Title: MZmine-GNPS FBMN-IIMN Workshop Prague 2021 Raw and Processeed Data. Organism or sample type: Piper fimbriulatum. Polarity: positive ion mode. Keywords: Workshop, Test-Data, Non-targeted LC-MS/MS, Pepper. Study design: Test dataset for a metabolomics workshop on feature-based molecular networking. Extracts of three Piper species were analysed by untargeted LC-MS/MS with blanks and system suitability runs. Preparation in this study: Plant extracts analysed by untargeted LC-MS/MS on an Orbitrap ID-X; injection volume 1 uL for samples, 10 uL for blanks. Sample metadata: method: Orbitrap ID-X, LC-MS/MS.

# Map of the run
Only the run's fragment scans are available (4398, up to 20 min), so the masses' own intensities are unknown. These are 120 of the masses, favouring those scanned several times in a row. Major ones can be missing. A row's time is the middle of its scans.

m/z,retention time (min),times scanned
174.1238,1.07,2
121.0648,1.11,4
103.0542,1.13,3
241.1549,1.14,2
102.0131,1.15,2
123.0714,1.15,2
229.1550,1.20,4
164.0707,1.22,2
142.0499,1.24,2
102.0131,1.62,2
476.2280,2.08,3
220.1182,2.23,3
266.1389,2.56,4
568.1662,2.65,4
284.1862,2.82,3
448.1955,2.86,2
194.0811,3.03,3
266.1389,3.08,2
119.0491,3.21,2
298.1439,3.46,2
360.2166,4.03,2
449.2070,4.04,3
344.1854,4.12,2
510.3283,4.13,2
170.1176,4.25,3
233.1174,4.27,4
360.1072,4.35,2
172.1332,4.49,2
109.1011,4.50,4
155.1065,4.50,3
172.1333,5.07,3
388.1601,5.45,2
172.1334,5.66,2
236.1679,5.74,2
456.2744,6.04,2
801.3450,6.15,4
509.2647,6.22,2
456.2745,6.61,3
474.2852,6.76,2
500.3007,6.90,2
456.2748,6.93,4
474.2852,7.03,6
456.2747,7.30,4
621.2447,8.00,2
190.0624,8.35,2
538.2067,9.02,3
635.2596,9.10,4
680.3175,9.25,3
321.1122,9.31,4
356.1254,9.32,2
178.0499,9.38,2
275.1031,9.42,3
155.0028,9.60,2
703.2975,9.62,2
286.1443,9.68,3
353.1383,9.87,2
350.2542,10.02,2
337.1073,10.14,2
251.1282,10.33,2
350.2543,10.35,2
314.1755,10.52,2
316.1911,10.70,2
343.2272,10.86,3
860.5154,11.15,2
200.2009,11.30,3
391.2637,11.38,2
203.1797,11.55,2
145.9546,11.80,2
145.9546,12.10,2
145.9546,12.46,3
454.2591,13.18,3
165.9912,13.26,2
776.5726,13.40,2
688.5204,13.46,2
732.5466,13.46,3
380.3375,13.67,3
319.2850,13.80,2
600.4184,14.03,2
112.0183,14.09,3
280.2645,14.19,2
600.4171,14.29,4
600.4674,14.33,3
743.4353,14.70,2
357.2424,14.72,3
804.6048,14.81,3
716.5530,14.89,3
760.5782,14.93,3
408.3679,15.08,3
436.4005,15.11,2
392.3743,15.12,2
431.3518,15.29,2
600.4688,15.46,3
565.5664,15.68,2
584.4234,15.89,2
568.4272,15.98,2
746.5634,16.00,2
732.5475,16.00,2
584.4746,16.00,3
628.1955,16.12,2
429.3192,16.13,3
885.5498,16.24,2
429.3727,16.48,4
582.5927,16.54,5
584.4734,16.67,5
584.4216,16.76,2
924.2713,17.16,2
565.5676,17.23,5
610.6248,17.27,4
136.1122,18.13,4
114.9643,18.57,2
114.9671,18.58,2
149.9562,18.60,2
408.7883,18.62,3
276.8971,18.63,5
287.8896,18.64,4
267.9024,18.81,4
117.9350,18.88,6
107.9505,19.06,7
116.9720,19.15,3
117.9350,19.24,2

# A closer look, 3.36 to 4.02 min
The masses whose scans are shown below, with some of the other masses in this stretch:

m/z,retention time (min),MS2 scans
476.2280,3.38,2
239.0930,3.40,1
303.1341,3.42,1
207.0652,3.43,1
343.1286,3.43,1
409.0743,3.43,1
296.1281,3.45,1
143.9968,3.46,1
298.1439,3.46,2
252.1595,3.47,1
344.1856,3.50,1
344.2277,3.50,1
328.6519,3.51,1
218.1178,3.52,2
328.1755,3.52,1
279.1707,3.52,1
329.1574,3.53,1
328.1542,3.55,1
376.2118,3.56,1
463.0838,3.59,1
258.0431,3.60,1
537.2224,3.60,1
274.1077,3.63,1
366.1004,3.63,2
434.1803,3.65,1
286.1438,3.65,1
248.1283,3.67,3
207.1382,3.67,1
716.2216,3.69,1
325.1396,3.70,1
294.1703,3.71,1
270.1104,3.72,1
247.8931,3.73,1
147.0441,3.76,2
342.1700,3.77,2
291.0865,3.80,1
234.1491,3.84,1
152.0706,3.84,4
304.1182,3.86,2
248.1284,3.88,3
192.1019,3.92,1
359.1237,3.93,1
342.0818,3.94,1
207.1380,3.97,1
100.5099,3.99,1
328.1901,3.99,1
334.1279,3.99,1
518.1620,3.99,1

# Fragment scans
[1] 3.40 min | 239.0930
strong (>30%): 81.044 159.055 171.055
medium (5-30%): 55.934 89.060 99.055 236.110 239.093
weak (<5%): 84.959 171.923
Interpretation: Composition C13H11N4O+; not identified further.
Peaks: 81.044 = C4H5N2+; 159.055 = C9H7N2O+; 171.055 = C10H7N2O+; 239.093 = C13H11N4O+ (precursor)

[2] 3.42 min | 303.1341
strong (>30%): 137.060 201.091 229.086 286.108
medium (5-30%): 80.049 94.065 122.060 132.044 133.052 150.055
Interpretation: Composition C16H19N2O4+; not identified further.
Peaks: 80.049 = C5H6N+; 94.065 = C6H8N+; 122.060 = C7H8NO+; 132.044 = C8H6NO+; 133.052 = C8H7NO+•; 137.060 = C8H9O2+; 150.055 = C8H8NO2+; 201.091 = C13H13O2+; 286.108 = C16H16NO4+

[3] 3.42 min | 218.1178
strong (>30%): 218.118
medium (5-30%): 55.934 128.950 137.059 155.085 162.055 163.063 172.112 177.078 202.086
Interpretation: Best ion formula, uncertain: C13H16NO2+.
Peaks: 137.059 = C8H9O2+; 155.085 = C12H11+; 162.055 = C9H8NO2+; 163.063 = C9H9NO2+•; 172.112 = C12H14N+; 177.078 = C10H11NO2+•; 202.086 = C12H12NO2+; 218.118 = C13H16NO2+ (precursor)

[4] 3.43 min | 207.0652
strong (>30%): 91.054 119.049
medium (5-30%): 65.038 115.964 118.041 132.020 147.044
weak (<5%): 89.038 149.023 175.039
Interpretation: Composition C11H11O4+; not identified further.
Peaks: 65.038 = C5H5+; 89.038 = C7H5+; 91.054 = C7H7+; 119.049 = C8H7O+; 147.044 = C9H7O2+; 149.023 = C8H5O3+

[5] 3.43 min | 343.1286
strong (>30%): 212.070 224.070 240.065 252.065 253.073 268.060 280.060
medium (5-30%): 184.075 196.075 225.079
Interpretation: Best ion formula, uncertain: C18H19N2O5+.
Peaks: 184.075 = C12H10NO+; 196.075 = C13H10NO+; 212.070 = C13H10NO2+; 224.070 = C14H10NO2+; 225.079 = C14H11NO2+•; 240.065 = C14H10NO3+; 252.065 = C15H10NO3+; 253.073 = C15H11NO3+•; 268.060 = C15H10NO4+; 280.060 = C16H10NO4+

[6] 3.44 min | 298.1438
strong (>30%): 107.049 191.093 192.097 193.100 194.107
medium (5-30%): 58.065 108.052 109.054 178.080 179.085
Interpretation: Composition C18H20NO3+; not identified further.
Peaks: 58.065 = C3H8N+; 107.049 = C7H7O+; 179.085 = C14H11+; 191.093 = C11H13NO2+•; 193.100 = C15H13+

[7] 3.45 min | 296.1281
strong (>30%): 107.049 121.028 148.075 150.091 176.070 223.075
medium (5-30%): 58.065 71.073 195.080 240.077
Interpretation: Best ion formula, uncertain: C18H18NO3+.
Peaks: 58.065 = C3H8N+; 107.049 = C7H7O+; 121.028 = C7H5O2+; 148.075 = C9H10NO+; 150.091 = C9H12NO+; 176.070 = C10H10NO2+; 195.080 = C14H11O+; 223.075 = C15H11O2+; 240.077 = C15H12O3+•

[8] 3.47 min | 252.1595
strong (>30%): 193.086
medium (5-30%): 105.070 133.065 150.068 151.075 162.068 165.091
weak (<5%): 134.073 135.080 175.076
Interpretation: Composition C14H22NO3+; not identified further.
Peaks: 105.070 = C8H9+; 133.065 = C9H9O+; 150.068 = C9H10O2+•; 151.075 = C9H11O2+; 165.091 = C10H13O2+; 175.076 = C11H11O2+; 193.086 = C11H13O3+

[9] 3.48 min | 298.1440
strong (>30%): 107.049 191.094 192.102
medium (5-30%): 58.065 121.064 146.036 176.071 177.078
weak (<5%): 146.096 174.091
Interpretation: Likely formula C18H20NO3 ([M]+, ion C18H20NO3+).
Candidates for C18H20NO3 [M]+, with the chance of each: C[N+]1(C)C=Cc2cc(O)c(O)cc2C1Cc1ccc(O)cc1, p=0.50; none of these, p=0.50
Peaks: 58.065 = C3H8N+; 107.049 = C7H7O+; 121.064 = C8H9O+; 174.091 = C11H12NO+; 176.071 = C10H10NO2+; 191.094 = C11H13NO2+•; 192.102 = C11H14NO2+

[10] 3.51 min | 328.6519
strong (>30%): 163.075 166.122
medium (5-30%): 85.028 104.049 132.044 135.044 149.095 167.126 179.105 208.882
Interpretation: Fragments with one fitting formula: 104.049 C7H6N+, 85.028 C4H5O2+. No confident formula. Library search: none.

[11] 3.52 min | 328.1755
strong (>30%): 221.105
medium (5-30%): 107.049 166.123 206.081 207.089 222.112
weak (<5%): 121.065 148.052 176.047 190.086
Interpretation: Losses from the precursor: C6H10O5 to 166.123. Tentative formulas, best first: C16H26NO6+, score 0.54. If C16H26NO6+: fragment formulas: 222.112 C12H16NO3+, 166.123 C10H16NO+, 121.065 C8H9O+, 107.049 C7H7O+. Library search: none.

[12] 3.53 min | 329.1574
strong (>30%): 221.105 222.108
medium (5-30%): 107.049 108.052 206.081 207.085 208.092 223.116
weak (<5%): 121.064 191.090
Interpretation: Composition C19H22NO4+; not identified further. The selected precursor is its M+1 isotope peak.

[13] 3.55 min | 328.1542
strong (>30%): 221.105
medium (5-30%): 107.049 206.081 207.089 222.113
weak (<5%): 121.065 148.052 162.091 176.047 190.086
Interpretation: Composition C19H22NO4+; not identified further.
Peaks: 107.049 = C7H7O+; 206.081 = C11H12NO3+; 221.105 = C12H15NO3+•; 222.113 = C12H16NO3+

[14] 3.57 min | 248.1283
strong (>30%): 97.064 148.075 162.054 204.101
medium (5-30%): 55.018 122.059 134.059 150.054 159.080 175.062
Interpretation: Composition C14H18NO3+; not identified further.
Peaks: 55.018 = C3H3O+; 97.064 = C6H9O+; 122.059 = C7H8NO+; 134.059 = C8H8NO+; 148.075 = C9H10NO+; 150.054 = C8H8NO2+; 159.080 = C11H11O+; 162.054 = C9H8NO2+; 175.062 = C10H9NO2+•; 204.101 = C12H14NO2+

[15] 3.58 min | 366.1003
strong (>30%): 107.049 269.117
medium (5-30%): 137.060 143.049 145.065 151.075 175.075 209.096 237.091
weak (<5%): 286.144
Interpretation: Composition C17H20NO6S+; not identified further.
Peaks: 107.049 = C7H7O+; 137.060 = C8H9O2+; 143.049 = C10H7O+; 145.065 = C10H9O+; 151.075 = C9H11O2+; 175.075 = C11H11O2+; 209.096 = C15H13O+; 237.091 = C16H13O2+; 269.117 = C17H17O3+; 286.144 = C17H20NO3+

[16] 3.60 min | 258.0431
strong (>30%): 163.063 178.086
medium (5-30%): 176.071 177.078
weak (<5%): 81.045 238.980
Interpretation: Likely formula C10H11NO5S ([M+H]+, ion C10H12NO5S+).
Peaks: 163.063 = C9H9NO2+•; 176.071 = C10H10NO2+; 177.078 = C10H11NO2+•; 178.086 = C10H12NO2+

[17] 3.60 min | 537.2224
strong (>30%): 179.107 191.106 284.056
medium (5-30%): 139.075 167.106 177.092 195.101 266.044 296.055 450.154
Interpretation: Fragments with one fitting formula: 167.106 C10H15O2+, 139.075 C8H11O2+. No confident formula. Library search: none.

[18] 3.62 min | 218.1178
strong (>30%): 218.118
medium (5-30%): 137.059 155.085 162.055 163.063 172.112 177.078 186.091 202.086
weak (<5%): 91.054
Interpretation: Composition C13H16NO2+; not identified further.
Peaks: 91.054 = C7H7+; 137.059 = C8H9O2+; 155.085 = C12H11+; 162.055 = C9H8NO2+; 163.063 = C9H9NO2+•; 172.112 = C12H14N+; 177.078 = C10H11NO2+•; 186.091 = C12H12NO+; 202.086 = C12H12NO2+; 218.118 = C13H16NO2+ (precursor)

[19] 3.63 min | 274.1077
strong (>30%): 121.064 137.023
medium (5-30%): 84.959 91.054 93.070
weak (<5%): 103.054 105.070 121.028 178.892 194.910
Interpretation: Composition C15H16NO4+; not identified further.
Peaks: 91.054 = C7H7+; 93.070 = C7H9+; 103.054 = C8H7+; 121.028 = C7H5O2+; 121.064 = C8H9O+; 137.023 = C7H5O3+

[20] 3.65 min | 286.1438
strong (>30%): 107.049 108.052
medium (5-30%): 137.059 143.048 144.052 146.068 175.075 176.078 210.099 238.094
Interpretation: Composition C17H20NO3+; not identified further. Some main peaks are unassigned, so the spectrum may be mixed.

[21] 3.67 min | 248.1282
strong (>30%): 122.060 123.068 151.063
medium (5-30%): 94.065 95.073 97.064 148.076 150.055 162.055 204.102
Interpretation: Likely formula C14H17NO3 ([M+H]+, ion C14H18NO3+).
Candidates for C14H17NO3 [M+H]+, with the chance of each: Cc1ncc2c(c1O)C(C1CCCCC1=O)OC2, p=0.28; C#CCOc1c(C)ncc2c1COC(C)(C)OC2, p=0.05; none of these, p=0.67
Peaks: 94.065 = C6H8N+; 97.064 = C6H9O+; 122.060 = C7H8NO+; 123.068 = C7H9NO+•; 148.076 = C9H10NO+; 150.055 = C8H8NO2+; 151.063 = C8H9NO2+•; 162.055 = C9H8NO2+; 204.102 = C12H14NO2+

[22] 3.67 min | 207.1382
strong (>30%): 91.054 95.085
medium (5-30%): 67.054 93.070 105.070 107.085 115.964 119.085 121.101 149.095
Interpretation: Composition C13H19O2+; not identified further.
Peaks: 67.054 = C5H7+; 91.054 = C7H7+; 93.070 = C7H9+; 95.085 = C7H11+; 105.070 = C8H9+; 107.085 = C8H11+; 119.085 = C9H11+; 121.101 = C9H13+; 149.095 = C10H13O+

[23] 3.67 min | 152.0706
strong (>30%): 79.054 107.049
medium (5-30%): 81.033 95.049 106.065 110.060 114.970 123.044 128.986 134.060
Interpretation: Composition C8H10NO2+; not identified further.
Peaks: 79.054 = C6H7+; 81.033 = C5H5O+; 95.049 = C6H7O+; 106.065 = C7H8N+; 107.049 = C7H7O+; 110.060 = C6H8NO+; 123.044 = C7H7O2+; 134.060 = C8H8NO+

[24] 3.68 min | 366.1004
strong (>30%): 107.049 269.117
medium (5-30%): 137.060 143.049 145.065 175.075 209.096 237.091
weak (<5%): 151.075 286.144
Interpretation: Composition C17H20NO6S+; not identified further. Class: Isoquinolines and derivatives.
Peaks: 107.049 = C7H7O+; 137.060 = C8H9O2+; 143.049 = C10H7O+; 145.065 = C10H9O+; 151.075 = C9H11O2+; 175.075 = C11H11O2+; 209.096 = C15H13O+; 237.091 = C16H13O2+; 269.117 = C17H17O3+

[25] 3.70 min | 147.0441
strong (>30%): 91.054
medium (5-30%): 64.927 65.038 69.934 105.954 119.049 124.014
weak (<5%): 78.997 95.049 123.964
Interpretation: Composition C9H7O2+; not identified further. May be an in-source fragment.
Peaks: 65.038 = C5H5+; 91.054 = C7H7+; 119.049 = C8H7O+

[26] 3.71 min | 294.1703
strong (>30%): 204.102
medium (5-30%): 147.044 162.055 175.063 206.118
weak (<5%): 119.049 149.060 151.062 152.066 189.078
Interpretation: Composition C16H24NO4+; not identified further.
Peaks: 147.044 = C9H7O2+; 162.055 = C9H8NO2+; 175.063 = C10H9NO2+•; 204.102 = C12H14NO2+; 206.118 = C12H16NO2+

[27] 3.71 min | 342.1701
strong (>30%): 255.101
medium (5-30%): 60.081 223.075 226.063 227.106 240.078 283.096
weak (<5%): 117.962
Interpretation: Composition C20H24NO4+; not identified further.
Peaks: 60.081 = C3H10N+; 223.075 = C15H11O2+; 227.106 = C15H15O2+; 240.078 = C15H12O3+•; 255.101 = C16H15O3+; 283.096 = C17H15O4+

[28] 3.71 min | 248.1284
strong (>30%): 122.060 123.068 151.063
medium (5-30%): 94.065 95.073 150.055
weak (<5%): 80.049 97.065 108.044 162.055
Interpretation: Likely formula C14H17NO3 ([M+H]+, ion C14H18NO3+).
Candidates for C14H17NO3 [M+H]+, with the chance of each: Cc1ncc2c(c1O)C(C1CCCCC1=O)OC2, p=0.28; C#CCOc1c(C)ncc2c1COC(C)(C)OC2, p=0.05; none of these, p=0.67
Peaks: 94.065 = C6H8N+; 97.065 = C6H9O+; 122.060 = C7H8NO+; 123.068 = C7H9NO+•; 150.055 = C8H8NO2+; 151.063 = C8H9NO2+•

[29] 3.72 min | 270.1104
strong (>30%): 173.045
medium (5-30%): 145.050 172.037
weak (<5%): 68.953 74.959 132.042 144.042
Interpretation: Likely formula C14H17NO3 ([M+Na]+, ion C14H17NNaO3+). This ion alone may not settle the call.
Peaks: 144.042 = C7H7NNaO+; 145.050 = C7H8NNaO+•; 172.037 = C8H7NNaO2+; 173.045 = C8H8NNaO2+•

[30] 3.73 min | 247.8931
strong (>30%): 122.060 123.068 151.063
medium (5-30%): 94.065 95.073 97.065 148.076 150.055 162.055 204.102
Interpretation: No confident formula. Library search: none.

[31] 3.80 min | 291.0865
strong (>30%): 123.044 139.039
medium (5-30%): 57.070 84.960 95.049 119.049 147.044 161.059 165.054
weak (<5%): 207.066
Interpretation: [M+H]+ of epicatechin (C15H14O6); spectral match. Oc1cc(O)c2c(c1)OC(c1ccc(O)c(O)c1)C(O)C2 The spectrum does not separate it from 3`,4,4`,5,7-Pentahydroxyflavan (Oc1cc(O)c2c(c1)OC(c1ccc(O)c(O)c1)CC2O).
Peaks: 119.049 = C8H7O+; 123.044 = C7H7O2+; 139.039 = C7H7O3+; 147.044 = C9H7O2+; 161.059 = C10H9O2+; 165.054 = C9H9O3+

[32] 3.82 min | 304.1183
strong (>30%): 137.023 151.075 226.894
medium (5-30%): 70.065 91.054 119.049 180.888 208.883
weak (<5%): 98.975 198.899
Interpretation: Composition C16H18NO5+; not identified further.
Peaks: 70.065 = C4H8N+; 91.054 = C7H7+; 119.049 = C8H7O+; 137.023 = C7H5O3+; 151.075 = C9H11O2+

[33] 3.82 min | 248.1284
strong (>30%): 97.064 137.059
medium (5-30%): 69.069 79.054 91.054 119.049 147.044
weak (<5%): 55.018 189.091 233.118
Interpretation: Composition C14H18NO3+; not identified further.
Peaks: 55.018 = C3H3O+; 69.069 = C5H9+; 79.054 = C6H7+; 91.054 = C7H7+; 97.064 = C6H9O+; 119.049 = C8H7O+; 137.059 = C8H9O2+; 147.044 = C9H7O2+; 189.091 = C12H13O2+

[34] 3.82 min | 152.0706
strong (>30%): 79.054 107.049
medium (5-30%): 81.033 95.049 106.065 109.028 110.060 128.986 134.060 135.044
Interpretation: Composition C8H10NO2+; not identified further. Class: Phenols.
Peaks: 79.054 = C6H7+; 81.033 = C5H5O+; 95.049 = C6H7O+; 106.065 = C7H8N+; 107.049 = C7H7O+; 109.028 = C6H5O2+; 110.060 = C6H8NO+; 134.060 = C8H8NO+; 135.044 = C8H7O2+

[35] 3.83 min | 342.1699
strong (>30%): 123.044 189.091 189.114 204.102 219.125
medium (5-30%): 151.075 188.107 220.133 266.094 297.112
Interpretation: Composition C20H24NO4+; not identified further.
Peaks: 123.044 = C7H7O2+; 151.075 = C9H11O2+; 188.107 = C12H14NO+; 189.091 = C12H13O2+; 189.114 = C12H15NO+•; 204.102 = C12H14NO2+; 219.125 = C13H17NO2+•; 220.133 = C13H18NO2+; 266.094 = C17H14O3+•; 297.112 = C18H17O4+

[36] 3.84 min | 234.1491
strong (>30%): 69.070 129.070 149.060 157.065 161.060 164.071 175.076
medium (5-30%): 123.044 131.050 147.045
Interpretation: Fragments with one fitting formula: 69.070 C5H9+. No confident formula. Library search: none.

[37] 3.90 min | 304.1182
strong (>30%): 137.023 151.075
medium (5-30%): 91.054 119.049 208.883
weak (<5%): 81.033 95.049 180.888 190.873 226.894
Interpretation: Composition C16H18NO5+; not identified further.
Peaks: 91.054 = C7H7+; 119.049 = C8H7O+; 137.023 = C7H5O3+; 151.075 = C9H11O2+

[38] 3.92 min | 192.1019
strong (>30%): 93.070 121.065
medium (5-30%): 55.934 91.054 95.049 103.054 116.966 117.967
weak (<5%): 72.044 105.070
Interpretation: Composition C11H14NO2+; not identified further.
Peaks: 72.044 = C3H6NO+; 91.054 = C7H7+; 93.070 = C7H9+; 95.049 = C6H7O+; 103.054 = C8H7+; 105.070 = C8H9+; 121.065 = C8H9O+

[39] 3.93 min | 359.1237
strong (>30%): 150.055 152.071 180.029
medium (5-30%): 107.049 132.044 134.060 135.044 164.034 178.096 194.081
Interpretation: Best ion formula, uncertain: C18H19N2O6+.
Peaks: 107.049 = C7H7O+; 132.044 = C8H6NO+; 134.060 = C8H8NO+; 135.044 = C8H7O2+; 150.055 = C8H8NO2+; 152.071 = C8H10NO2+; 164.034 = C8H6NO3+; 180.029 = C8H6NO4+; 194.081 = C10H12NO3+

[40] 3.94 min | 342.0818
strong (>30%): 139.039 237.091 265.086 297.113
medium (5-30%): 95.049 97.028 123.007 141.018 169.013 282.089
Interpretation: Likely formula C14H12O9 ([M+NH4]+, ion C14H16NO9+). Some main peaks are unassigned, so the spectrum may be mixed.

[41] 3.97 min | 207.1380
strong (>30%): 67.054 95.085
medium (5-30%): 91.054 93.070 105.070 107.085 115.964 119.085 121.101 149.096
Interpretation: Composition C13H19O2+; not identified further.
Peaks: 67.054 = C5H7+; 91.054 = C7H7+; 93.070 = C7H9+; 95.085 = C7H11+; 105.070 = C8H9+; 107.085 = C8H11+; 119.085 = C9H11+; 121.101 = C9H13+; 149.096 = C10H13O+

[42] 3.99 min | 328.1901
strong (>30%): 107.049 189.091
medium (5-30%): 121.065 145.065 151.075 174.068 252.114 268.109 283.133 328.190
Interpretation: Level 3: related to the [M+H]+ ion of Armepavine, COc1cc2c(cc1OC)C(Cc1ccc(O)cc1)N(C)CC2, with +CH2 (+14.0157 Da). That gives C20H25NO3 ([M+H]+). Likely change: one more CH2 (methylated form or homolog). The scaffold is a hypothesis.
Peaks: 107.049 = C7H7O+; 121.065 = C8H9O+; 145.065 = C10H9O+; 151.075 = C9H11O2+; 189.091 = C12H13O2+; 252.114 = C17H16O2+•; 283.133 = C18H19O3+; 328.190 = C20H26NO3+ (precursor)

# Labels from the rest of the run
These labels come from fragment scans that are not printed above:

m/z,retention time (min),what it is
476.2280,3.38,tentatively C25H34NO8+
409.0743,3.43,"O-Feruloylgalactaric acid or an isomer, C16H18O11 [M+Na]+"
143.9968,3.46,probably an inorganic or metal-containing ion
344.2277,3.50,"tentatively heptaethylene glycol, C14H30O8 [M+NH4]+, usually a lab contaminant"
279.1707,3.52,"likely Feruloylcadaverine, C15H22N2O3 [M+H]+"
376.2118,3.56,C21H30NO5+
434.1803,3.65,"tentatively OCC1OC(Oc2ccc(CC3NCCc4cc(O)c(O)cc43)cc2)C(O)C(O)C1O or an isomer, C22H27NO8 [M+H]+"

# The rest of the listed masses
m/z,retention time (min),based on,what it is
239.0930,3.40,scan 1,C13H11N4O+
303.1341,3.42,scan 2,C16H19N2O4+
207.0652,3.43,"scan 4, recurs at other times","C11H11O4+ (perhaps background, or a peak's tail)"
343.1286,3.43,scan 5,tentatively C18H19N2O5+
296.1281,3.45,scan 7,tentatively C18H18NO3+
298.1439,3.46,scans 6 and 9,probably C18H20NO3 [M]+
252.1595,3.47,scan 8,C14H22NO3+
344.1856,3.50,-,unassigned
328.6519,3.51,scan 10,unassigned
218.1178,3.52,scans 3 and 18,tentatively C13H16NO2+
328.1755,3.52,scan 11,unassigned
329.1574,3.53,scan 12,perhaps an isotope peak of C19H22NO4+
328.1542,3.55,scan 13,C19H22NO4+
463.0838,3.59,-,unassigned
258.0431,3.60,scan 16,probably C10H11NO5S [M+H]+
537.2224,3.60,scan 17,unassigned
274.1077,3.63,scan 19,C15H16NO4+
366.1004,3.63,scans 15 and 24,C17H20NO6S+
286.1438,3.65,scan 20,probably C17H20NO3+ (the spectrum may be mixed)
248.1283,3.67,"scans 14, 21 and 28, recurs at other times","probably C14H17NO3 [M+H]+ (perhaps background, or a peak's tail)"
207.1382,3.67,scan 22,C13H19O2+
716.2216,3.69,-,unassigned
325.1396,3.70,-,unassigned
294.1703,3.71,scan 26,C16H24NO4+
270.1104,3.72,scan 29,probably C14H17NO3 [M+Na]+
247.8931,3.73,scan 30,unassigned
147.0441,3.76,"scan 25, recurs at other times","C9H7O2+ (perhaps background, or a peak's tail)"
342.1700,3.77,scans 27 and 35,C20H24NO4+
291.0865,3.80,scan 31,"putatively epicatechin or an isomer, C15H14O6 [M+H]+"
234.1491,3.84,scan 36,unassigned
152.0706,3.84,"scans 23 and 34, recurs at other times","C8H10NO2+ (perhaps background, or a peak's tail)"
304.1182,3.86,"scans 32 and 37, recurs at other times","C16H18NO5+ (perhaps background, or a peak's tail)"
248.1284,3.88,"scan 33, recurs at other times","C14H18NO3+ (perhaps background, or a peak's tail)"
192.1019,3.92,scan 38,C11H14NO2+
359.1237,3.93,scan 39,tentatively C18H19N2O6+
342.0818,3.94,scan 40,probably C14H12O9 [M+NH4]+ (the spectrum may be mixed)
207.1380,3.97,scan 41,C13H19O2+
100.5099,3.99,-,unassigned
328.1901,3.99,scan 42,probably C20H25NO3 [M+H]+
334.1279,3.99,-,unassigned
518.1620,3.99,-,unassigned